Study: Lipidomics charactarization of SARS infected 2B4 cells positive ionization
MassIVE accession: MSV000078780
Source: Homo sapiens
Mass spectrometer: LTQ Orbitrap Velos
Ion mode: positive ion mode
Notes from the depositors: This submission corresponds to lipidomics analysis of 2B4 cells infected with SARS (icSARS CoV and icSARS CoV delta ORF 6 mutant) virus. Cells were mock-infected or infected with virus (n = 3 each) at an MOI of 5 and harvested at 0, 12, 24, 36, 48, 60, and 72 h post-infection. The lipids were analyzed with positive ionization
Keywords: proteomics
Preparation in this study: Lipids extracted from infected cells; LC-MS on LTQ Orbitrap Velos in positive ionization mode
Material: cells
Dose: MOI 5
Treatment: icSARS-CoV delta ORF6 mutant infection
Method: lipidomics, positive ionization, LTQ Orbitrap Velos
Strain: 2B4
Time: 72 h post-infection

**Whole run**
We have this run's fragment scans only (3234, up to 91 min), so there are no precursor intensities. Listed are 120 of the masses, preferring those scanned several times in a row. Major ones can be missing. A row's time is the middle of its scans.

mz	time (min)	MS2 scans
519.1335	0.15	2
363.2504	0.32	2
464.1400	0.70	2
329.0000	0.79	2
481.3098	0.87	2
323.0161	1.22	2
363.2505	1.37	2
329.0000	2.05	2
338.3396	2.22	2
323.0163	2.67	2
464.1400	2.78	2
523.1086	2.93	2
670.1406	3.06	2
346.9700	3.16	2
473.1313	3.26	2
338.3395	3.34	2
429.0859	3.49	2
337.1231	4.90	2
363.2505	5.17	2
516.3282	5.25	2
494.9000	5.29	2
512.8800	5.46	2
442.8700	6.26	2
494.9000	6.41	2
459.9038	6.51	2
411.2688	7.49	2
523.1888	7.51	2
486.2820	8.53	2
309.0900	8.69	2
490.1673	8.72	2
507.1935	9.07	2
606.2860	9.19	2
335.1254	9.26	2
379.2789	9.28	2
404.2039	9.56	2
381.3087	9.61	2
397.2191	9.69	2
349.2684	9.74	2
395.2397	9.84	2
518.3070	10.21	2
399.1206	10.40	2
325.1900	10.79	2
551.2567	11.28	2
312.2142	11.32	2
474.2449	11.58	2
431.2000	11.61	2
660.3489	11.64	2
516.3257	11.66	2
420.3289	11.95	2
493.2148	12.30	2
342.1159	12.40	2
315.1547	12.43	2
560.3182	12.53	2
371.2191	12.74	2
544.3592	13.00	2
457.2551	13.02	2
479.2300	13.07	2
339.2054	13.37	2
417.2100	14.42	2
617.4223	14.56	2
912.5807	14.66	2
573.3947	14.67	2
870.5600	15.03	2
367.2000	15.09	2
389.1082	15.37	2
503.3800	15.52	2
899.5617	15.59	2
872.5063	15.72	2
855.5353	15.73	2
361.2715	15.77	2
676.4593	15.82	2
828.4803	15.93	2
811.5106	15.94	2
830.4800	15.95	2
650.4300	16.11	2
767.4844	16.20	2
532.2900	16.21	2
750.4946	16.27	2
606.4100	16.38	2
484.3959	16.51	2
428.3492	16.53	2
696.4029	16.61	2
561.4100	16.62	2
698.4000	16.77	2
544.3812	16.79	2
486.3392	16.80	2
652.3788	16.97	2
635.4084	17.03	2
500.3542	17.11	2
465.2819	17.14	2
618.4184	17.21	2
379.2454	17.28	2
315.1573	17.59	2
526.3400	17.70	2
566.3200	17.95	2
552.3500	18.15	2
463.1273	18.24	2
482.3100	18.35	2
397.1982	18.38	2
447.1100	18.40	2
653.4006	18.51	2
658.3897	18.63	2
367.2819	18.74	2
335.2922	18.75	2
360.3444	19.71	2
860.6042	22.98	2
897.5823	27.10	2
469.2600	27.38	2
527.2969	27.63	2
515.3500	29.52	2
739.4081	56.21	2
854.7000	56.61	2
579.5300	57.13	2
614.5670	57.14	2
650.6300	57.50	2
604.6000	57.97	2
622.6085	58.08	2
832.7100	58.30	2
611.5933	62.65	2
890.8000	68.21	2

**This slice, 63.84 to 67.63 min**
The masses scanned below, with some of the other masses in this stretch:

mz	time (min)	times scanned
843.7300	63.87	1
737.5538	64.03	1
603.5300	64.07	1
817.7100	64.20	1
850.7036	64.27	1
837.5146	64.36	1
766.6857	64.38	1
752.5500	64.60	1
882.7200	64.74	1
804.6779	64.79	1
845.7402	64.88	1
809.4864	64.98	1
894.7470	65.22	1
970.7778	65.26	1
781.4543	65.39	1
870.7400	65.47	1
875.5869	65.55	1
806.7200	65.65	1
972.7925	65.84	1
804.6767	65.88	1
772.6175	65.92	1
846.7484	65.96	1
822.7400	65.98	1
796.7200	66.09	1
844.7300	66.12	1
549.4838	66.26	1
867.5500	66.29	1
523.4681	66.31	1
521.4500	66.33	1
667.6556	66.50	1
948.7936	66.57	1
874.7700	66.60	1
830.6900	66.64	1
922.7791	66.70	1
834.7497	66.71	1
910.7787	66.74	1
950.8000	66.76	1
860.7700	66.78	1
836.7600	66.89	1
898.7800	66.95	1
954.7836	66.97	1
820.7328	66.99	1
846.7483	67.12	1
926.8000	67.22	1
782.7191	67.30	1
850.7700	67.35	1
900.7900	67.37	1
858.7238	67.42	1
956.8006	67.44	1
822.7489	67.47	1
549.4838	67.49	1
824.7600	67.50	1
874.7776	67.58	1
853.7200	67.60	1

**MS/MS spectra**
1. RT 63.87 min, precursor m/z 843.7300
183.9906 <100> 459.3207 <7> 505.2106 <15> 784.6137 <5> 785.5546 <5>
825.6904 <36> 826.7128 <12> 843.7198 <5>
Tentatively the lipid SM 44:1;O2 (C49H99N2O6P, [M+H]+). A better scan would help confirm this.

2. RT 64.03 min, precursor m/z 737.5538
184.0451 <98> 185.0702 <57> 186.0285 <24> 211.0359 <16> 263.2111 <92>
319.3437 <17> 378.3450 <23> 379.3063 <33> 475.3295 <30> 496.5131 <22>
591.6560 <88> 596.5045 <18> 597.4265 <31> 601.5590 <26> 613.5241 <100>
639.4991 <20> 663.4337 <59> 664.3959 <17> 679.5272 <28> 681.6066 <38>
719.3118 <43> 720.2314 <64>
Tentatively the lipid SM 37:5;O2 (C42H77N2O6P, [M+H]+). A better scan would help confirm this.
Peak formulas, by exact mass:
- 597.4265 = C34H62O6P+

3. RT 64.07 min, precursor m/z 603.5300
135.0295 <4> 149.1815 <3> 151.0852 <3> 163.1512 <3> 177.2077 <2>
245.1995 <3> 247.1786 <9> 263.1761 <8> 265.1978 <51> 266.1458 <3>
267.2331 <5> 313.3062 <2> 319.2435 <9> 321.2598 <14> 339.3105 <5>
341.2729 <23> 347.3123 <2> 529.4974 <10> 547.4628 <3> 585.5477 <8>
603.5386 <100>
The ion is C39H71O4+. A better scan would help confirm this.

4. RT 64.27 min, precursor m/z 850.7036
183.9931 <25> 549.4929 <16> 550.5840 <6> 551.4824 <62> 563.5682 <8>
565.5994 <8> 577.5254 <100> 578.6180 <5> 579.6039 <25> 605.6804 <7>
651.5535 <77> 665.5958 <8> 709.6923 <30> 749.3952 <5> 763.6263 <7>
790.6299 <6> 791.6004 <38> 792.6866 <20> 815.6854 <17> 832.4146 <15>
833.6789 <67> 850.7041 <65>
Precursor loses NH3 to 833.6789, C2H8NO4P to 709.6923.

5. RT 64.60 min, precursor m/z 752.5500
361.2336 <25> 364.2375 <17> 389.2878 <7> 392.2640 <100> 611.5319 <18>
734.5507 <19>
Tentative composition C43H79NO7P+.

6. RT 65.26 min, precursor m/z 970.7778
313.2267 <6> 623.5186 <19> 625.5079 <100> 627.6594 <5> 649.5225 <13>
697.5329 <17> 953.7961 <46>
The ion is C63H104NO6+. Likely class: Glycerolipids.
Peak formulas, by exact mass:
- 649.5225 = C43H69O4+
- 697.5329 = C44H73O6+

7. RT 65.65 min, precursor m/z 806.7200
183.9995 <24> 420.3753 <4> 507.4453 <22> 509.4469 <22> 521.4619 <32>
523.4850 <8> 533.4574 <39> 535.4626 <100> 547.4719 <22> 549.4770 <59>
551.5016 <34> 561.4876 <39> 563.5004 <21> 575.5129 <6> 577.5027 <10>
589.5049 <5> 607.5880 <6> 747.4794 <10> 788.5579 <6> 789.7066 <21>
The ion is C50H96NO6+. Likely class: Glycerolipids.
Peak formulas, by exact mass:
- 533.4574 = C34H61O4+
- 547.4719 = C35H63O4+
- 551.5016 = C35H67O4+
- 561.4876 = C36H65O4+
- 563.5004 = C36H67O4+

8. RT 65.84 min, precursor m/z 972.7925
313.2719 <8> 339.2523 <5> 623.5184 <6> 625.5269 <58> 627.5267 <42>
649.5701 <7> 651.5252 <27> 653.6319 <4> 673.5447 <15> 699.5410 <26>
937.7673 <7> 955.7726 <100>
The ion is C63H106NO6+. Likely class: Glycerolipids.
Peak formulas, by exact mass:
- 313.2719 = C19H37O3+
- 339.2523 = C20H35O4+
- 625.5269 = C45H69O+
- 627.5267 = C41H71O4+
- 651.5252 = C43H71O4+
- 937.7673 = C63H101O5+ (loss of H2O + NH3)
- 955.7726 = C63H103O6+ (loss of NH3)

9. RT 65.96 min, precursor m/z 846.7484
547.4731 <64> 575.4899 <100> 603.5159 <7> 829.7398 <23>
The ion is C53H100NO6+. Likely class: Glycerolipids.
Peak formulas, by exact mass:
- 547.4731 = C35H63O4+

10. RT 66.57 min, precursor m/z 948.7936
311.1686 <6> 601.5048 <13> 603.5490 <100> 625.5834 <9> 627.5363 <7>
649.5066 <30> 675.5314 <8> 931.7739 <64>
The ion is C61H106NO6+. Likely class: Glycerolipids.
Peak formulas, by exact mass:
- 625.5834 = C43H77O2+
- 627.5363 = C41H71O4+
- 675.5314 = C45H71O4+
- 931.7739 = C61H103O6+ (loss of NH3)

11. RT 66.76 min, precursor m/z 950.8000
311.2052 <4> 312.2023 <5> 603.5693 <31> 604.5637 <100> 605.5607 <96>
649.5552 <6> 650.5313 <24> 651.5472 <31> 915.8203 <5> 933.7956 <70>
Tentative composition C61H108NO6+. A better scan would help confirm this.
Peak formulas, by exact mass:
- 603.5693 = C40H75O3+
- 604.5637 = C39H74NO3+
- 605.5607 = C43H73O+
- 649.5552 = C44H73O3+
- 650.5313 = C39H72NO6+
- 651.5472 = C40H75O6+
- 933.7956 = C61H105O6+ (loss of NH3)

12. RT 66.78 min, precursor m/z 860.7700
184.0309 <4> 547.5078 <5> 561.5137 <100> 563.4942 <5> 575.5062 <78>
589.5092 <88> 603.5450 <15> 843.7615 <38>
The ion is C54H102NO6+. Likely class: Glycerolipids.
Peak formulas, by exact mass:
- 547.5078 = C36H67O3+
- 575.5062 = C37H67O4+

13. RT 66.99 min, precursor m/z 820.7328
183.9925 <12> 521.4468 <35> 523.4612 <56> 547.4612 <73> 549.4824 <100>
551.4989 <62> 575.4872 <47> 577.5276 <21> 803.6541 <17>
The ion is C51H98NO6+. Likely class: Glycerolipids.
Peak formulas, by exact mass:
- 549.4824 = C35H65O4+
- 551.4989 = C35H67O4+

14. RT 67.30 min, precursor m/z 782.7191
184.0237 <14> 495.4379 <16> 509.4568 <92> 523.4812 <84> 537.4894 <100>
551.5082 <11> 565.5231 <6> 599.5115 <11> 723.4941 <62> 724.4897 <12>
[M+NH4]+ of TG 45:0, C48H92O6 (rule-based lipid annotation).
Peak formulas, by exact mass:
- 495.4379 = C31H59O4+
- 509.4568 = C32H61O4+
- 537.4894 = C34H65O4+
- 565.5231 = C36H69O4+

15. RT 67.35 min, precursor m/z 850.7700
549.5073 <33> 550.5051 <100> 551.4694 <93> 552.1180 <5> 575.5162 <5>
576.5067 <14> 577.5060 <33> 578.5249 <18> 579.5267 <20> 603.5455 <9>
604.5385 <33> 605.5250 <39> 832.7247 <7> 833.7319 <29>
Tentative composition C53H102NO6+. What was isolated is the M+2 isotope of that ion.

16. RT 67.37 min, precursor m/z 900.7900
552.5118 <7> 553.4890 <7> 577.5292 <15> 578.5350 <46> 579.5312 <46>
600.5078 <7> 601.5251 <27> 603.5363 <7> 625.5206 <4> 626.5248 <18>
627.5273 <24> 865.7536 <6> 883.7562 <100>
Tentative composition C57H106NO6+. A better scan would help confirm this.
Peak formulas, by exact mass:
- 552.5118 = C38H66NO+
- 579.5312 = C37H71O4+
- 603.5363 = C39H71O4+
- 627.5273 = C41H71O4+
- 865.7536 = C57H101O5+ (loss of H2O + NH3)

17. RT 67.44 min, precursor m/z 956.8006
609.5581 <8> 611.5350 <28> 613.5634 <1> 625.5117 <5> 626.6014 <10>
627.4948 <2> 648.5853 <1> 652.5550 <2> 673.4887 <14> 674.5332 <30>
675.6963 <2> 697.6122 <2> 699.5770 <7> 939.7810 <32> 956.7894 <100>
Tentative composition C63H106NO5+. A better scan would help confirm this.
Peak formulas, by exact mass:
- 609.5581 = C42H73O2+
- 611.5350 = C41H71O3+
- 613.5634 = C45H73+
- 625.5117 = C41H69O4+
- 626.6014 = C39H80NO4+
- 627.4948 = C40H67O5+
- 648.5853 = C41H78NO4+
- 675.6963 = C46H91O2+
- 697.6122 = C46H81O4+
- 939.7810 = C63H103O5+ (loss of NH3)

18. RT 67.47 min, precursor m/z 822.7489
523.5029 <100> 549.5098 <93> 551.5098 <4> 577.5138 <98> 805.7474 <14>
Tentative composition C51H100NO6+. Likely class: Glycerolipids.
Peak formulas, by exact mass:
- 523.5029 = C34H67O3+
- 577.5138 = C37H69O4+

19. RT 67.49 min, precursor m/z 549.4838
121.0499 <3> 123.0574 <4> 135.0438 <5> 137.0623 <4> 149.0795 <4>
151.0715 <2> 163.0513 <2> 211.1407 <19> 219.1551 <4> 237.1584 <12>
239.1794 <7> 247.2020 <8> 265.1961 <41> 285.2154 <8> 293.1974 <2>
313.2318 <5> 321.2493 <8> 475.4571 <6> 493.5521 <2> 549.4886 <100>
The ion is C35H65O4+. A better scan would help confirm this.

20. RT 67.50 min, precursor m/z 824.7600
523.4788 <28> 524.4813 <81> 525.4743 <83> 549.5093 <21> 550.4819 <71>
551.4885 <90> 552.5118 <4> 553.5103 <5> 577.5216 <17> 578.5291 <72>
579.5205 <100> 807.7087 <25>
Tentative composition C51H100NO6+. What was isolated is the M+2 isotope of that ion.

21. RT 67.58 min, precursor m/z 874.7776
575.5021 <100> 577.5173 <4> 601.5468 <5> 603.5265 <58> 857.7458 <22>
The ion is C55H104NO6+. Likely class: Glycerolipids.
Peak formulas, by exact mass:
- 575.5021 = C37H67O4+
- 577.5173 = C37H69O4+
- 601.5468 = C40H73O3+
- 603.5265 = C39H71O4+

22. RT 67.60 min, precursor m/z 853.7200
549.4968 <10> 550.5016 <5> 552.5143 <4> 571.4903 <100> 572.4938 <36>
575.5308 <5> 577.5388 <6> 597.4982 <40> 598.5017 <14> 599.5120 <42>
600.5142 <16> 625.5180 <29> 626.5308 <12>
Tentative composition C55H97O6+.
Peak formulas, by exact mass:
- 549.4968 = C39H65O+
- 571.4903 = C34H67O6+
- 575.5308 = C38H71O3+
- 625.5180 = C41H69O4+

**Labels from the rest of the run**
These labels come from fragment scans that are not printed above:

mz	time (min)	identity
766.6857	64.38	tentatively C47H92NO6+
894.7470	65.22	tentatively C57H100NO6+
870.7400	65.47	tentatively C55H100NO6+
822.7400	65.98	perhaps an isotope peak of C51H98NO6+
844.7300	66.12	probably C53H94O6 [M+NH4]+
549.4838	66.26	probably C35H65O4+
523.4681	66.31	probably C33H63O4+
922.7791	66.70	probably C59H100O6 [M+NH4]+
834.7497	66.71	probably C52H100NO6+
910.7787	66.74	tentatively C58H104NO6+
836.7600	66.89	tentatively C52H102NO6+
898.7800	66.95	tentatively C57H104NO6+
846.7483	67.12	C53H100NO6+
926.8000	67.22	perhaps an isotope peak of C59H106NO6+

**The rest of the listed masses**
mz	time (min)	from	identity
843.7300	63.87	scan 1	tentatively SM 44:1;O2, C49H99N2O6P [M+H]+
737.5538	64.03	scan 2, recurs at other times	tentatively SM 37:5;O2, C42H77N2O6P [M+H]+ (perhaps background, or a peak's tail)
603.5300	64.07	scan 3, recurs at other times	probably C39H71O4+ (perhaps background, or a peak's tail)
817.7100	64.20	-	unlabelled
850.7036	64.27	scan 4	unlabelled
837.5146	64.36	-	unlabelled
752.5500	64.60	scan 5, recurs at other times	tentatively C43H79NO7P+ (perhaps background, or a peak's tail)
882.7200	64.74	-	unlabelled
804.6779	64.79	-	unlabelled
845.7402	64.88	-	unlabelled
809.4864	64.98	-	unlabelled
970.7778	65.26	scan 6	C63H104NO6+
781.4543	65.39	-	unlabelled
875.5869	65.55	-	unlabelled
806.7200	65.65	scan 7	C50H96NO6+
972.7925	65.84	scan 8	C63H106NO6+
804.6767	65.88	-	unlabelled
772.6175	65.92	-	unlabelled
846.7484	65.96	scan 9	C53H100NO6+
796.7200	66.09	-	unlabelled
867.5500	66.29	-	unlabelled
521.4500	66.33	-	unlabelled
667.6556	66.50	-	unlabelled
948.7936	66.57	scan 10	C61H106NO6+
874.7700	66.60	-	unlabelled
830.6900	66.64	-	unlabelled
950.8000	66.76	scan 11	tentatively C61H108NO6+
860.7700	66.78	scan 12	C54H102NO6+
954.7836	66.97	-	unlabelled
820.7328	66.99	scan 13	C51H98NO6+
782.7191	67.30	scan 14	TG 45:0, C48H92O6 [M+NH4]+
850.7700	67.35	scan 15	perhaps an isotope peak of C53H102NO6+
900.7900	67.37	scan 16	tentatively C57H106NO6+
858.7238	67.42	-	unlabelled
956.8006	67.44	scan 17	tentatively C63H106NO5+
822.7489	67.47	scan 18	tentatively C51H100NO6+
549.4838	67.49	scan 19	probably C35H65O4+
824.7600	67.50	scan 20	perhaps an isotope peak of C51H100NO6+
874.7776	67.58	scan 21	C55H104NO6+
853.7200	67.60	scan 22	tentatively C55H97O6+